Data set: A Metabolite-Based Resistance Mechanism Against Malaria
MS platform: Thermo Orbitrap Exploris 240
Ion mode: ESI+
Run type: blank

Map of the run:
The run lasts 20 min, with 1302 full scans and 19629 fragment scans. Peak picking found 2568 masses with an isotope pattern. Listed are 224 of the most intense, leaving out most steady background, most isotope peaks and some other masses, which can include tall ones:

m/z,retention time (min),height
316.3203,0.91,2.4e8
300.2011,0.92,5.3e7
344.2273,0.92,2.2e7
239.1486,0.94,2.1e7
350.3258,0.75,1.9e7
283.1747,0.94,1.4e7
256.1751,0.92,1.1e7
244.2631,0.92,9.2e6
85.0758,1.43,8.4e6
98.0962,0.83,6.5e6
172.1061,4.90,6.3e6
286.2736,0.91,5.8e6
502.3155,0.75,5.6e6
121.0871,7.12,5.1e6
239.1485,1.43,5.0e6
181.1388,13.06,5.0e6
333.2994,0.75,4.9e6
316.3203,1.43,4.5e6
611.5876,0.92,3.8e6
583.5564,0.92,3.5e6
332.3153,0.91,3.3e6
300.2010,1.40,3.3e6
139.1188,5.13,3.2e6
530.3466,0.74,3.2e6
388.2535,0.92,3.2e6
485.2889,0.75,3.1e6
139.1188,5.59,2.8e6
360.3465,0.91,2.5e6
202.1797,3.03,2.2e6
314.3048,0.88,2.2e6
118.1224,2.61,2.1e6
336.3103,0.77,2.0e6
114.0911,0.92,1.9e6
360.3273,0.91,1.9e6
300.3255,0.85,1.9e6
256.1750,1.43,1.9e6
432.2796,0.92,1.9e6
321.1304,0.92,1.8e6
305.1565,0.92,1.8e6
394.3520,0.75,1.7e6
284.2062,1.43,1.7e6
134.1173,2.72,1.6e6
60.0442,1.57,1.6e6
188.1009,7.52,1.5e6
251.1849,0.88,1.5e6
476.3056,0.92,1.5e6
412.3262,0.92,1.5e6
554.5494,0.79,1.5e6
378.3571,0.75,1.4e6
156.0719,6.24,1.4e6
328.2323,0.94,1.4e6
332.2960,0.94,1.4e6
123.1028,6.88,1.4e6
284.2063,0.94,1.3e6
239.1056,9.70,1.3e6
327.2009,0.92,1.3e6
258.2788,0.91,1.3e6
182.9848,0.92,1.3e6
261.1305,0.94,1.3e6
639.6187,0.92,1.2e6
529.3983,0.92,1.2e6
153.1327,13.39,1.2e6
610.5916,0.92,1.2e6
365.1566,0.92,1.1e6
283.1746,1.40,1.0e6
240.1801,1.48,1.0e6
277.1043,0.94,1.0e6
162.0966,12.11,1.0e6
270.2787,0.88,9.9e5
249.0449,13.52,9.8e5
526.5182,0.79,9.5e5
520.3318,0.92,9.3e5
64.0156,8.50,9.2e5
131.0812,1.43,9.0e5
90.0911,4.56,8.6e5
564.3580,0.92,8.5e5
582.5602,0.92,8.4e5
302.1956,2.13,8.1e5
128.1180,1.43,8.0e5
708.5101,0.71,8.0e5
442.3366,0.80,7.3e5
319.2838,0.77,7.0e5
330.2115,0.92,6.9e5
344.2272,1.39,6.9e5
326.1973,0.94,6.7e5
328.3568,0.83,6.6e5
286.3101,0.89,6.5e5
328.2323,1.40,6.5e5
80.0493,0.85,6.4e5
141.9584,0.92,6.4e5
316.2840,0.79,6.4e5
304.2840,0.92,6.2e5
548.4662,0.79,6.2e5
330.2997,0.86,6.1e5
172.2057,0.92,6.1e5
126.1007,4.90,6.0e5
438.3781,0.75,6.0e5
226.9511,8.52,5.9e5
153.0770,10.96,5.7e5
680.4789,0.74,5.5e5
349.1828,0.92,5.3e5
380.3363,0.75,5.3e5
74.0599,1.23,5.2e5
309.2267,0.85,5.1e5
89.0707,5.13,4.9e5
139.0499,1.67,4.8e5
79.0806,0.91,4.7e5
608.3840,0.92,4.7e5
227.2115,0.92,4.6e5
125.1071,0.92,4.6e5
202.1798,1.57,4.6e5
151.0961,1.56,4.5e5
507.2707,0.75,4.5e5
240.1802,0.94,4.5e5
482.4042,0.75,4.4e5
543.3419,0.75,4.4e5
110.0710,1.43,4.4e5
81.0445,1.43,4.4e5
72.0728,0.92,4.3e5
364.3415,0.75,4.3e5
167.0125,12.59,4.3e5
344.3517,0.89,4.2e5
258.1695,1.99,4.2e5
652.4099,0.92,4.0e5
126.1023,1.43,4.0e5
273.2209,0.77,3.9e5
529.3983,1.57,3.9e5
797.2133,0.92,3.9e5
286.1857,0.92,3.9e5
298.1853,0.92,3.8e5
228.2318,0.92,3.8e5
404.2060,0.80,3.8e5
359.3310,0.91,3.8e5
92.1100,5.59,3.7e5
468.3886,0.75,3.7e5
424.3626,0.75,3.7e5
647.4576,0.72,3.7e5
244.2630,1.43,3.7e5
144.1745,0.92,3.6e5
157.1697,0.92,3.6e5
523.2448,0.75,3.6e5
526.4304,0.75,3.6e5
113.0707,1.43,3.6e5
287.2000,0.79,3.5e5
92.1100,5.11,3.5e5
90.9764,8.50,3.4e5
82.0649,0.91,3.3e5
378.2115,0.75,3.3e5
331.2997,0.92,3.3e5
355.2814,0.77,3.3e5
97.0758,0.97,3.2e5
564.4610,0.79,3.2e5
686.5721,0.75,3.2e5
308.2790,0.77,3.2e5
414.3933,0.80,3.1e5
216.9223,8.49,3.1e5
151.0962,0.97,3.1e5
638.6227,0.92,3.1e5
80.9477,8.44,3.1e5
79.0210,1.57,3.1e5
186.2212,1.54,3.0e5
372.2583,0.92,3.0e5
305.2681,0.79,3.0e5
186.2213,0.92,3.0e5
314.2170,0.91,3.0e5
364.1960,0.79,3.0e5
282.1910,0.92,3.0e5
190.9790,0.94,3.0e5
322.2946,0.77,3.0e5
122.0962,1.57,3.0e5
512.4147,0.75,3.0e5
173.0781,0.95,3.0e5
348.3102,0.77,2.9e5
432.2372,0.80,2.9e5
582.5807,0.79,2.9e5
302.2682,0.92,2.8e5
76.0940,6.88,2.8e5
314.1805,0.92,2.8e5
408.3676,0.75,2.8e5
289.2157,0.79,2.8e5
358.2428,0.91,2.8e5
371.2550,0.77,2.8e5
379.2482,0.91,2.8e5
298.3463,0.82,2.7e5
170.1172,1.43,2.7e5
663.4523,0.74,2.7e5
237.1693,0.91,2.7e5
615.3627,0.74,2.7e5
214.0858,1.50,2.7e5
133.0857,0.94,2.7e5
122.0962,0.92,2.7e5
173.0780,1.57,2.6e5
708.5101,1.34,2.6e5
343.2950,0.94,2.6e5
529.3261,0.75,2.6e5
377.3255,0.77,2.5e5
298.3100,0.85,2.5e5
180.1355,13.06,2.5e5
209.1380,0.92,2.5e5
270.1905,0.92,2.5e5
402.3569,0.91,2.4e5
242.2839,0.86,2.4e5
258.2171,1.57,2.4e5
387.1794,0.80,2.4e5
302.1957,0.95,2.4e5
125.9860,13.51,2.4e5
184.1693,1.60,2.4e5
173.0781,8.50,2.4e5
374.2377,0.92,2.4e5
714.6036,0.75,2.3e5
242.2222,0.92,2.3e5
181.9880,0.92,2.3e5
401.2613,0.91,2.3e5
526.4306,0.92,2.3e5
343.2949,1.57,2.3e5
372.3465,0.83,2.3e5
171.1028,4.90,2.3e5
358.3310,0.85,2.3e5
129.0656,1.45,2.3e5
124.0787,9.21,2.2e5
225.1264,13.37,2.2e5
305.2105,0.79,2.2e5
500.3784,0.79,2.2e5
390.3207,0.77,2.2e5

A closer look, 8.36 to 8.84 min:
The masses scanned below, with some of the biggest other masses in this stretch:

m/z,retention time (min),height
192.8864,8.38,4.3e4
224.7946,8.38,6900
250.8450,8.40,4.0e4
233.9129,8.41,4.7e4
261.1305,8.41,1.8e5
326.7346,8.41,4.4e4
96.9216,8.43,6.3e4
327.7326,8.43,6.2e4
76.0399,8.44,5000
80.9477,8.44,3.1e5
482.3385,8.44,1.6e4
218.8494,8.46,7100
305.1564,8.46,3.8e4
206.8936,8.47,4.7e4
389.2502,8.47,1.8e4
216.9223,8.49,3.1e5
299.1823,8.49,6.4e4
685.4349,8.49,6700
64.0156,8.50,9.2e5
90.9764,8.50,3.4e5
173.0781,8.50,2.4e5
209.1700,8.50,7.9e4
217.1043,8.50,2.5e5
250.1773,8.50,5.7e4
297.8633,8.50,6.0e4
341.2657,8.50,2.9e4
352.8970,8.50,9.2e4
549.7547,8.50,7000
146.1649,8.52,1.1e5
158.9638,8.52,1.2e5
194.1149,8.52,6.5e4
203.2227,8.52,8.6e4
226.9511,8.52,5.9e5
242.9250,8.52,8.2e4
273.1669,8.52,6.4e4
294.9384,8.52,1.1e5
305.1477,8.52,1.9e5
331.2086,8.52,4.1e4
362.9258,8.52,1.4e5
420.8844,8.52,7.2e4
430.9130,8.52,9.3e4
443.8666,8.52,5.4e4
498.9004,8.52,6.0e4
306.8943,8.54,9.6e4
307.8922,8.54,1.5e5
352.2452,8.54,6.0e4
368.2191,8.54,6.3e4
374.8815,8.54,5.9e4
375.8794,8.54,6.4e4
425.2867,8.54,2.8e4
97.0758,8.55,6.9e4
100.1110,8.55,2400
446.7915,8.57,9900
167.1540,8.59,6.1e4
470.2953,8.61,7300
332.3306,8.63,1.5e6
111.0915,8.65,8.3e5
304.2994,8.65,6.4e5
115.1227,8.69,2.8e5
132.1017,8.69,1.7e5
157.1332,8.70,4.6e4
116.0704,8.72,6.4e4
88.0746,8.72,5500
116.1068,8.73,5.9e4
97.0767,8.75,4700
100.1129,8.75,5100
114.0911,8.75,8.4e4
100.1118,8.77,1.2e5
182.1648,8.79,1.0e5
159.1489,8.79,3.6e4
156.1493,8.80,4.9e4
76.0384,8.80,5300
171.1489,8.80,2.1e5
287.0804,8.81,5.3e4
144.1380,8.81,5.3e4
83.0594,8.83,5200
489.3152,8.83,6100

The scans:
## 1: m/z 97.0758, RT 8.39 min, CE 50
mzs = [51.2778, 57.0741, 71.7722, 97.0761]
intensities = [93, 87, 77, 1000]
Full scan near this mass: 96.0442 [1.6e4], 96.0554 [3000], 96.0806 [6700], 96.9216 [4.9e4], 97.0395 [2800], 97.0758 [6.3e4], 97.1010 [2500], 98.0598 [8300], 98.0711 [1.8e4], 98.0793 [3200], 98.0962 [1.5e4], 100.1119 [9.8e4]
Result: The ion is C5H9N2+. This scan alone may not settle the call.

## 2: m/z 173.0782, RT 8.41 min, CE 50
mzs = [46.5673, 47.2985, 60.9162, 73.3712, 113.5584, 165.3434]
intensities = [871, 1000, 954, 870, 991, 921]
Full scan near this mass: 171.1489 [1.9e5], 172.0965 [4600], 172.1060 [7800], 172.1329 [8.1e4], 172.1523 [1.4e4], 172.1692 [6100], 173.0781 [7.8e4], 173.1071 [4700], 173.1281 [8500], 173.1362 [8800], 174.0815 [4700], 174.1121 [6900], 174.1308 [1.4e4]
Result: The ion is C6H14NaO4+. This ion alone may not settle the call. Some main peaks are unassigned, so the spectrum may be mixed.

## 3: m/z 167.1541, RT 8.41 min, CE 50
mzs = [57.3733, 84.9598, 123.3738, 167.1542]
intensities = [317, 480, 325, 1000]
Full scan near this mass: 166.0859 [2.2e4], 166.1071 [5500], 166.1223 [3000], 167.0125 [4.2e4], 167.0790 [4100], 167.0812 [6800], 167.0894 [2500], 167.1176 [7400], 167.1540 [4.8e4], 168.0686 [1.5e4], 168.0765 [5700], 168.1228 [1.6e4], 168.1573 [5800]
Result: Ion formula probably C10H19N2+. This scan alone may not settle the call. Some main peaks are unassigned, so the spectrum may be mixed. The spectrum may be mixed.

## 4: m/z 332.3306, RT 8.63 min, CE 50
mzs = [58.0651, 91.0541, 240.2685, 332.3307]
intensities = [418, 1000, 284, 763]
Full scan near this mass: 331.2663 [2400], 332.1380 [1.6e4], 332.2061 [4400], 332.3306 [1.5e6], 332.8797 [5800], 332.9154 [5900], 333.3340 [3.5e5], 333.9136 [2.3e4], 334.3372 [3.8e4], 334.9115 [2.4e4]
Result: The ion is C23H42N+.
Peak formulas, by exact mass:
58.0651 = C3H8N+
91.0541 = C7H7+
240.2685 = C16H34N+ loss of C7H8
332.3307 = C23H42N+ precursor

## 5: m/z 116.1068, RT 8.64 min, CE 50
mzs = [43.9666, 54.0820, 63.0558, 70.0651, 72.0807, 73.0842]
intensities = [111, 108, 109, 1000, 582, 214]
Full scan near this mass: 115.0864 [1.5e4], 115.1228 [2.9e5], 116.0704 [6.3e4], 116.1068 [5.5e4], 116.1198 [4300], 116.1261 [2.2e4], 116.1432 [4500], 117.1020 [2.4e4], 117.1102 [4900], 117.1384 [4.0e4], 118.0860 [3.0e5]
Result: The ion is C6H14NO+.
Peak formulas, by exact mass:
70.0651 = C4H8N+ loss of C2H6O
72.0807 = C4H10N+ loss of C2H4O

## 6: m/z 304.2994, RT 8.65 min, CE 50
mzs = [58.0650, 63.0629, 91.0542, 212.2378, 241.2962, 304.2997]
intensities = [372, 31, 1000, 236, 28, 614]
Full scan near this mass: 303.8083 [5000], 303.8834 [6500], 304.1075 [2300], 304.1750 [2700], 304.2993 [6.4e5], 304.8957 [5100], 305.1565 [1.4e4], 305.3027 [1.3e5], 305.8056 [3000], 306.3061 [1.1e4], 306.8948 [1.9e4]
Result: [M]+ of C21H38N: Benzododecinium, CCCCCCCCCCCC[N+](C)(C)Cc1ccccc1, or an isomer much like it. Likely class: Benzene and substituted derivatives.
Peak formulas, by exact mass:
58.0650 = C3H8N+
91.0542 = C7H7+
212.2378 = C14H30N+ loss of C7H8
304.2997 = C21H38N+ precursor

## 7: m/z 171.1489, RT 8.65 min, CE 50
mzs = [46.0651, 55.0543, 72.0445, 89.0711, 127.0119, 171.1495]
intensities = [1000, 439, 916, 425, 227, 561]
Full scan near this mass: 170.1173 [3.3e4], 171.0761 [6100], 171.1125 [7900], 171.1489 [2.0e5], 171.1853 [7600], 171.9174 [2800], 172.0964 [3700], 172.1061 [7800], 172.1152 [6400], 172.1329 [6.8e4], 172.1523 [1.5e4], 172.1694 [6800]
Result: Likely formula C9H18N2O ([M+H]+, ion C9H19N2O+). Likely class: Organic carbonic acids and derivatives.
Structure candidates for C9H18N2O [M+H]+, most likely first:
3-Cyclohexyl-1,1-dimethylurea, CN(C)C(=O)NC1CCCCC1 (0.31)
other (0.69)
Peak formulas, by exact mass:
46.0651 = C2H8N+
55.0543 = C4H7+
72.0445 = C3H6NO+ loss of C6H13N
89.0711 = C3H9N2O+ loss of C6H10
171.1495 = C9H19N2O+ precursor

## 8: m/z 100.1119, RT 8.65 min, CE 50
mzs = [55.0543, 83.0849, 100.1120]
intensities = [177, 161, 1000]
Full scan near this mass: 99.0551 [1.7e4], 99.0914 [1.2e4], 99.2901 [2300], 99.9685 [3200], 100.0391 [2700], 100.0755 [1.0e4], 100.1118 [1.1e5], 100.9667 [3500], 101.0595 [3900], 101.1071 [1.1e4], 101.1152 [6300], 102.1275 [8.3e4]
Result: The ion is C6H14N+.
Peak formulas, by exact mass:
55.0543 = C4H7+ loss of C2H7N
83.0849 = C6H11+ loss of NH3
100.1120 = C6H14N+ precursor

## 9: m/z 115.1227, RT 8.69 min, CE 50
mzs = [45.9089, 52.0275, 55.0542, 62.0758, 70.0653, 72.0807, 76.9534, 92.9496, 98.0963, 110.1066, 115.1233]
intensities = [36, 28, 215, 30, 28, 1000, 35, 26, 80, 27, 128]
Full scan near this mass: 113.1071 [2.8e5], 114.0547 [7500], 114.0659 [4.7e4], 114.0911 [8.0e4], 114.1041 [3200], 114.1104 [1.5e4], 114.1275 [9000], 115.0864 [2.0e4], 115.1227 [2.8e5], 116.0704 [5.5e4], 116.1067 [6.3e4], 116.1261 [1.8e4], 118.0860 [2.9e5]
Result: Likely formula C6H14N2 ([M+H]+, ion C6H15N2+).
Structure candidates for C6H14N2 [M+H]+, most likely first:
2,4,5-trimethylimidazolidine, CC1NC(C)C(C)N1 (0.05)
2-methyl-1,3-diazepane, CC1NCCCCN1 (0.04)
N'-ethenylbutane-1,4-diamine, C=CNCCCCN (0.04)
2-(aziridin-1-yl)-2-methylpropan-1-amine, CC(C)(CN)N1CC1 (0.03)
other (0.84)
Peak formulas, by exact mass:
55.0542 = C4H7+ loss of C2H8N2
72.0807 = C4H10N+ loss of C2H5N
98.0963 = C6H12N+ loss of NH3
115.1233 = C6H15N2+ precursor

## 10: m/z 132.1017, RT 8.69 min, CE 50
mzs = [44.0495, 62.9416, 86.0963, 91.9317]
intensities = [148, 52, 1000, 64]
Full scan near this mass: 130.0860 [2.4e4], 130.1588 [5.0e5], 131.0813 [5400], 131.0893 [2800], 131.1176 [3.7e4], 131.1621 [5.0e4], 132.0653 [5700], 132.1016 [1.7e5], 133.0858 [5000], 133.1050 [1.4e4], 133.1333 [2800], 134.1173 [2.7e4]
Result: Likely formula C6H13NO2 ([M+H]+, ion C6H14NO2+). Likely class: Carboxylic acids and derivatives.
Structure candidates for C6H13NO2 [M+H]+, most likely first:
Leucine, CC(C)CC(N)C(=O)O (0.26)
other (0.74)
Peak formulas, by exact mass:
44.0495 = C2H6N+ loss of C4H8O2
86.0963 = C5H12N+ loss of CH2O2

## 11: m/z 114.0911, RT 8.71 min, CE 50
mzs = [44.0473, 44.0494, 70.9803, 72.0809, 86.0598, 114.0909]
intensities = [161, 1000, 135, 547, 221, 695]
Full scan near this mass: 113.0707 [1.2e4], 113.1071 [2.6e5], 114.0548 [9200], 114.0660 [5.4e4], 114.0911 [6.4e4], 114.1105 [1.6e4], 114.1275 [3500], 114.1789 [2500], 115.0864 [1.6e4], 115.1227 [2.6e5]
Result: The ion is C6H12NO+.
Peak formulas, by exact mass:
44.0494 = C2H6N+ loss of C4H6O
72.0809 = C4H10N+ loss of C2H2O
86.0598 = C4H8NO+ loss of C2H4
114.0909 = C6H12NO+ precursor

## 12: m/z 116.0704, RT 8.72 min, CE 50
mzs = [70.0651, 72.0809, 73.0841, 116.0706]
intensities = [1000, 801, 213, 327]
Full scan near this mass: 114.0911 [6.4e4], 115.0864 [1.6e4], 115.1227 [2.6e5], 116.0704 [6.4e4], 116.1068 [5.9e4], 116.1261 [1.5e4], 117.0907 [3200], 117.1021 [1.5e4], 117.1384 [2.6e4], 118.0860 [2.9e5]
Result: Proline, O=C(O)C1CCCN1; C5H9NO2, [M+H]+. No standard was run.
Structure candidates for C5H9NO2 [M+H]+, most likely first:
Proline, O=C(O)C1CCCN1 (0.93)
other (0.07)
Peak formulas, by exact mass:
70.0651 = C4H8N+ pyrrolinium (proline/pyrrolidine immonium)
72.0809 = C4H10N+ loss of CO2
116.0706 = C5H10NO2+ precursor

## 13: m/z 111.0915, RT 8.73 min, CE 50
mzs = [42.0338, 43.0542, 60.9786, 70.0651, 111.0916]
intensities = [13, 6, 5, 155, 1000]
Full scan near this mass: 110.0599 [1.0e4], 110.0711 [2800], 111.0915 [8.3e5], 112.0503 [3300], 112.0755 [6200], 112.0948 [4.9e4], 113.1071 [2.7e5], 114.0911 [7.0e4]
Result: The ion is C6H11N2+.
Peak formulas, by exact mass:
42.0338 = C2H4N+ loss of C4H7N
43.0542 = C3H7+ loss of C3H4N2
70.0651 = C4H8N+ loss of C2H3N
111.0916 = C6H11N2+ precursor

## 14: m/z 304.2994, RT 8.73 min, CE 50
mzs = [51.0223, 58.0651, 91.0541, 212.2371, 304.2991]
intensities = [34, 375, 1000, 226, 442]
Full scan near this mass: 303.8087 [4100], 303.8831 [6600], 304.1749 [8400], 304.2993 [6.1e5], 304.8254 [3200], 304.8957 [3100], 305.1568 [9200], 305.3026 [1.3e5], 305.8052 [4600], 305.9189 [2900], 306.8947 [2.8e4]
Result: [M]+ of C21H38N: Benzododecinium, CCCCCCCCCCCC[N+](C)(C)Cc1ccccc1, or an isomer much like it. Likely class: Benzene and substituted derivatives.
Peak formulas, by exact mass:
58.0651 = C3H8N+
91.0541 = C7H7+
212.2371 = C14H30N+ loss of C7H8
304.2991 = C21H38N+ precursor

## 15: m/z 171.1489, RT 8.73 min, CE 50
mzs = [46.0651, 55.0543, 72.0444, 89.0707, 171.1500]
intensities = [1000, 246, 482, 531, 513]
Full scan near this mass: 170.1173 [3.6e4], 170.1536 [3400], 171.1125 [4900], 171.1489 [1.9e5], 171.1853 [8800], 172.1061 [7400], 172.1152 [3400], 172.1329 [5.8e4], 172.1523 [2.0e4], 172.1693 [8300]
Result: Likely formula C9H18N2O ([M+H]+, ion C9H19N2O+). Likely class: Organic carbonic acids and derivatives.
Structure candidates for C9H18N2O [M+H]+, most likely first:
3-Cyclohexyl-1,1-dimethylurea, CN(C)C(=O)NC1CCCCC1 (0.31)
other (0.69)
Peak formulas, by exact mass:
46.0651 = C2H8N+
55.0543 = C4H7+
72.0444 = C3H6NO+ loss of C6H13N
89.0707 = C3H9N2O+ loss of C6H10
171.1500 = C9H19N2O+ precursor

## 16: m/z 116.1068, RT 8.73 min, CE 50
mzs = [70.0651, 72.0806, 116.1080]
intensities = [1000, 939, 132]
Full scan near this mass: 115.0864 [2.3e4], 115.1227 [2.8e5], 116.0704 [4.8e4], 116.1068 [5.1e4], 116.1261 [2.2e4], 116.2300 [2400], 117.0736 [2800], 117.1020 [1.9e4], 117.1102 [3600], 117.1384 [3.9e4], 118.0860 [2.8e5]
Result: The ion is C6H14NO+.
Peak formulas, by exact mass:
70.0651 = C4H8N+ loss of C2H6O
72.0806 = C4H10N+ loss of C2H4O
116.1080 = C6H14NO+ precursor

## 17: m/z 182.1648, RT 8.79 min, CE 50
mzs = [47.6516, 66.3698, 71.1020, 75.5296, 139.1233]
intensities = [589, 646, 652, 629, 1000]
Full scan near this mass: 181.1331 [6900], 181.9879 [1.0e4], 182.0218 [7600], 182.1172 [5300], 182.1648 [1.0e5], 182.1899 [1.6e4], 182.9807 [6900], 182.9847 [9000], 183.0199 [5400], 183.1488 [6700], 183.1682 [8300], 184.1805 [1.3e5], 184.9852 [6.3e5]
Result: Likely formula C10H19N3 ([M+H]+, ion C10H20N3+). Some main peaks are unassigned, so the spectrum may be mixed.

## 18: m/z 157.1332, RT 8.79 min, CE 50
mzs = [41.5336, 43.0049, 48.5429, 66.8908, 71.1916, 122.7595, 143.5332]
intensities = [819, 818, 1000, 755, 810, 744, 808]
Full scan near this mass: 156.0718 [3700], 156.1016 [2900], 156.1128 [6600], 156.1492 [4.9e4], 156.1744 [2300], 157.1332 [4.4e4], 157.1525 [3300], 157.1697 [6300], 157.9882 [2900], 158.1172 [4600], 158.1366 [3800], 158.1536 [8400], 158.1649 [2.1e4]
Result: Ion formula probably C8H17N2O+. This scan alone may not settle the call. Some main peaks are unassigned, so the spectrum may be mixed.

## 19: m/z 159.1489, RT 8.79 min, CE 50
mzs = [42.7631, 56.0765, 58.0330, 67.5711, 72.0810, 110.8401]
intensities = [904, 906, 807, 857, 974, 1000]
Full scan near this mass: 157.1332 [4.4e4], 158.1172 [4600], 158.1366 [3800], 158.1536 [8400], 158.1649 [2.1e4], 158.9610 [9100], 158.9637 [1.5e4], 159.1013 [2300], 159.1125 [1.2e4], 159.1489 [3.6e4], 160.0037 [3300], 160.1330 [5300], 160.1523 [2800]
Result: Likely formula C8H18N2O ([M+H]+, ion C8H19N2O+). Some main peaks are unassigned, so the spectrum may be mixed. The spectrum may be mixed.

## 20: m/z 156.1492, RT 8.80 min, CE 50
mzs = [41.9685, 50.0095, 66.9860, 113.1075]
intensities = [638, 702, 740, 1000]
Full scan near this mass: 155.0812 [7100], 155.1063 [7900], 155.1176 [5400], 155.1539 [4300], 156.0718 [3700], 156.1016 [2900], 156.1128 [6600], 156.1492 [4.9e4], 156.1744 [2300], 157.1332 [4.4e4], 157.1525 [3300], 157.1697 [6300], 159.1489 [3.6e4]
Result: Ion formula probably C8H18N3+. Some main peaks are unassigned, so the spectrum may be mixed.

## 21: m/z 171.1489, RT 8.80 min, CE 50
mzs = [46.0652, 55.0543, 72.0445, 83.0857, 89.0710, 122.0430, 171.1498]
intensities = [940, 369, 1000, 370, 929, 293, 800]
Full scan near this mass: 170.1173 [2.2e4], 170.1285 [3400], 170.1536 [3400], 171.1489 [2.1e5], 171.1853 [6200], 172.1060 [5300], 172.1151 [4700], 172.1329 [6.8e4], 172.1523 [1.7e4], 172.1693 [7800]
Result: 3-Cyclohexyl-1,1-dimethylurea, CN(C)C(=O)NC1CCCCC1; C9H18N2O, [M+H]+. No standard was run. Likely class: Organic carbonic acids and derivatives.
Structure candidates for C9H18N2O [M+H]+, most likely first:
3-Cyclohexyl-1,1-dimethylurea, CN(C)C(=O)NC1CCCCC1 (0.92)
other (0.08)
Peak formulas, by exact mass:
46.0652 = C2H8N+
55.0543 = C4H7+
72.0445 = C3H6NO+ loss of C6H13N
83.0857 = C6H11+ (*C1CCCCC1)
89.0710 = C3H9N2O+ loss of C6H10
171.1498 = C9H19N2O+ precursor

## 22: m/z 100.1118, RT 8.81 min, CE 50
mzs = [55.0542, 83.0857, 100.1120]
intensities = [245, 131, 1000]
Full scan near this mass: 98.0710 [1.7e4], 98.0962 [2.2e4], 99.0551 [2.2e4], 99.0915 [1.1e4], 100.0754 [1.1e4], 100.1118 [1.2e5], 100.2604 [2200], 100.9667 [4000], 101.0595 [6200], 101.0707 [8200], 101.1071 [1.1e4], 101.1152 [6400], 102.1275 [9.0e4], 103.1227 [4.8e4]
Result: The ion is C6H14N+.
Peak formulas, by exact mass:
55.0542 = C4H7+ loss of C2H7N
83.0857 = C6H11+ loss of NH3
100.1120 = C6H14N+ precursor

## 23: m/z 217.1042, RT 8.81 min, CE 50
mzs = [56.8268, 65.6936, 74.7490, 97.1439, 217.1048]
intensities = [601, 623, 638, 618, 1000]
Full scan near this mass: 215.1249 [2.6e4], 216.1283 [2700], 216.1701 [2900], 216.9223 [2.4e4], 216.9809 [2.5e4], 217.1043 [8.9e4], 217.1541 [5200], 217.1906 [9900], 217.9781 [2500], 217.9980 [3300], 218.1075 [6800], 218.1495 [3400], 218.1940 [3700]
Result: Likely inorganic or metal-containing ion. This scan alone may not settle the call.

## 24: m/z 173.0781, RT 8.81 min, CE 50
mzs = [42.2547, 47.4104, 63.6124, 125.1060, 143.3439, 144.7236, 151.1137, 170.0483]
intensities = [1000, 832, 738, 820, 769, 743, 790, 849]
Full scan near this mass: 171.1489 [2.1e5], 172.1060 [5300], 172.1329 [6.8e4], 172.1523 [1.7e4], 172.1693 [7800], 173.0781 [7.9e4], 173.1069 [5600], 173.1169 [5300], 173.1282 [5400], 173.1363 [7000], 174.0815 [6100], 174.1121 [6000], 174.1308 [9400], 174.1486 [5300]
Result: The ion is C6H14NaO4+. This ion alone may not settle the call. Some main peaks are unassigned, so the spectrum may be mixed.

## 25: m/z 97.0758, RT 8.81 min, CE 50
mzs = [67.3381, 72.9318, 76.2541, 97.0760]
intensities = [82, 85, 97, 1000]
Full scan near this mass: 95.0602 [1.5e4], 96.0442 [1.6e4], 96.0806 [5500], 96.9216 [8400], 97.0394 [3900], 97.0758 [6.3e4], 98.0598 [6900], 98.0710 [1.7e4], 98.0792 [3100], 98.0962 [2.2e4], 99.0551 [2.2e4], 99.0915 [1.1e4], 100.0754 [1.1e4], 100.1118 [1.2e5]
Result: The ion is C5H9N2+. This scan alone may not settle the call.

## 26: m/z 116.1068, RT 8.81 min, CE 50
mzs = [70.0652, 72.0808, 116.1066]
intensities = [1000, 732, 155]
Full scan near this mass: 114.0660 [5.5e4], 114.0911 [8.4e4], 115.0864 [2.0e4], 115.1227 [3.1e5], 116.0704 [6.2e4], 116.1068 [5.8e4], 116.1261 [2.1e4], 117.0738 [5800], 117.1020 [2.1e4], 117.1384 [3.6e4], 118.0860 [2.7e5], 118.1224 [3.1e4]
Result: The ion is C6H14NO+.
Peak formulas, by exact mass:
70.0652 = C4H8N+ loss of C2H6O
72.0808 = C4H10N+ loss of C2H4O
116.1066 = C6H14NO+ precursor

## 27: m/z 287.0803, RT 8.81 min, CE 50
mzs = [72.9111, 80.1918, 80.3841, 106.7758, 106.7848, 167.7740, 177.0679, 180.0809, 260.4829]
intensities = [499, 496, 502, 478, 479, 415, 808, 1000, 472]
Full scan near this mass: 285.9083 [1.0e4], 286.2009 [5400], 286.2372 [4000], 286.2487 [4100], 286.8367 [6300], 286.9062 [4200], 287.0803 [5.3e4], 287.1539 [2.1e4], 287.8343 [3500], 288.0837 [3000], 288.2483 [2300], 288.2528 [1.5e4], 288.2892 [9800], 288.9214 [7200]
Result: Ion formula probably C9H21O6P2+. This scan alone may not settle the call. Some main peaks are unassigned, so the spectrum may be mixed.

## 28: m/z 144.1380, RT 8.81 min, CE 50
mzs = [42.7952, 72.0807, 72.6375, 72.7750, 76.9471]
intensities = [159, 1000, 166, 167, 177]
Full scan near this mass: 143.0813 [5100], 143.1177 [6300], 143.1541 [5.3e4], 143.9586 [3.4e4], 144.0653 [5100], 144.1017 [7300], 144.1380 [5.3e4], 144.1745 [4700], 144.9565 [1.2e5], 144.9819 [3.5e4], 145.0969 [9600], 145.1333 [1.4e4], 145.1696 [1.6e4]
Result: Likely formula C8H17NO ([M+H]+, ion C8H18NO+). This scan alone may not settle the call. The spectrum may be mixed.
Peak formulas, by exact mass:
72.0807 = C4H10N+ loss of C4H8O

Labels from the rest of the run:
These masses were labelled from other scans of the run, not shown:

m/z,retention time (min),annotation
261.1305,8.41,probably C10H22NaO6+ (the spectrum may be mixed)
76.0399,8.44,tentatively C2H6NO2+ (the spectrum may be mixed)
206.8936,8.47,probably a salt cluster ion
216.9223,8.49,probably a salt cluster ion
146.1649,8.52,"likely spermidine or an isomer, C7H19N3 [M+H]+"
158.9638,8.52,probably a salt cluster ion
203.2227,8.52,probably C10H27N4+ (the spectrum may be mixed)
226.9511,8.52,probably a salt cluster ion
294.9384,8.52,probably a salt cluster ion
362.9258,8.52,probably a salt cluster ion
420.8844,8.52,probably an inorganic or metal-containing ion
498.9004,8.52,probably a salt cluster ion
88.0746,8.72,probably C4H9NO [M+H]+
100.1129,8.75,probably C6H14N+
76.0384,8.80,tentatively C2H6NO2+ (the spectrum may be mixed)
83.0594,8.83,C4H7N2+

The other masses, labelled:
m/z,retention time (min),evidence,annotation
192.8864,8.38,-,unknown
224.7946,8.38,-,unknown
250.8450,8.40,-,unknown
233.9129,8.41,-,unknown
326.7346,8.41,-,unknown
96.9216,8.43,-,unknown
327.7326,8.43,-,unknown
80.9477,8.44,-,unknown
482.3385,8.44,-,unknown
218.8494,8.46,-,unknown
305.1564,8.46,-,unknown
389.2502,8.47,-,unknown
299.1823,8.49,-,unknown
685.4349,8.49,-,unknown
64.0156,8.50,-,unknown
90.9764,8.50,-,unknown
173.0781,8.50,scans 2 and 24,probably C6H14NaO4+ (the spectrum may be mixed)
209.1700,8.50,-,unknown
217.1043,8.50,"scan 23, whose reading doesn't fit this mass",unknown
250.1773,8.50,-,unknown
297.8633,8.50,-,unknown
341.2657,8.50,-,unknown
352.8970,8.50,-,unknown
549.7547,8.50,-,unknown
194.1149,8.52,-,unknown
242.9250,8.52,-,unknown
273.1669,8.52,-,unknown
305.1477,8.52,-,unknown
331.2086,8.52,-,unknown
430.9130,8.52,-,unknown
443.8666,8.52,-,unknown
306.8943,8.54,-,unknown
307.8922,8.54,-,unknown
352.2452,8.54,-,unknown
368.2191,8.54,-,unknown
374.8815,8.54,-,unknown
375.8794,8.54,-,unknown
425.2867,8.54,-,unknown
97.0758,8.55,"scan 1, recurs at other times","probably C5H9N2+ (perhaps background, or a peak's tail)"
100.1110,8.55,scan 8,C6H14N+
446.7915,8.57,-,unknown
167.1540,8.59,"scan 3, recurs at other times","tentatively C10H19N2+ (the spectrum may be mixed) (perhaps background, or a peak's tail)"
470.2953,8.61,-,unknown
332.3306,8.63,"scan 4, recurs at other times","C23H42N+ (perhaps background, or a peak's tail)"
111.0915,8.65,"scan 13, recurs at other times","C6H11N2+ (perhaps background, or a peak's tail)"
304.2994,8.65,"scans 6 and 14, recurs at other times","Benzododecinium or an isomer, C21H38N [M]+, usually a lab contaminant (perhaps background, or a peak's tail)"
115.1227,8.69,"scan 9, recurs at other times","probably C6H14N2 [M+H]+ (perhaps background, or a peak's tail)"
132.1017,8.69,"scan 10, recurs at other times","probably C6H13NO2 [M+H]+ (perhaps background, or a peak's tail)"
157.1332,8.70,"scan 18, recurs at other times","tentatively C8H17N2O+ (the spectrum may be mixed) (perhaps background, or a peak's tail)"
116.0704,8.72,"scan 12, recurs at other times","Proline, C5H9NO2 [M+H]+ (perhaps background, or a peak's tail)"
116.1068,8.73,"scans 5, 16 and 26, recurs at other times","C6H14NO+ (perhaps background, or a peak's tail)"
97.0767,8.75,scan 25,probably C5H9N2+
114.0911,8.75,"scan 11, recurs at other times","C6H12NO+ (perhaps background, or a peak's tail)"
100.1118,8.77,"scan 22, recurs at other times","C6H14N+ (perhaps background, or a peak's tail)"
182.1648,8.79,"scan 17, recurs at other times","probably C10H19N3 [M+H]+ (the spectrum may be mixed) (perhaps background, or a peak's tail)"
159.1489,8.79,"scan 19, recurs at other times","probably C8H18N2O [M+H]+ (the spectrum may be mixed) (perhaps background, or a peak's tail)"
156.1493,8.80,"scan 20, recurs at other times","tentatively C8H18N3+ (the spectrum may be mixed) (perhaps background, or a peak's tail)"
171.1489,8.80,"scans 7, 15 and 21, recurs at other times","3-Cyclohexyl-1,1-dimethylurea, C9H18N2O [M+H]+ (perhaps background, or a peak's tail)"
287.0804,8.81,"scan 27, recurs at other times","tentatively C9H21O6P2+ (the spectrum may be mixed) (perhaps background, or a peak's tail)"
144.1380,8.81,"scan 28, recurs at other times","probably C8H17NO [M+H]+ (the spectrum may be mixed) (perhaps background, or a peak's tail)"
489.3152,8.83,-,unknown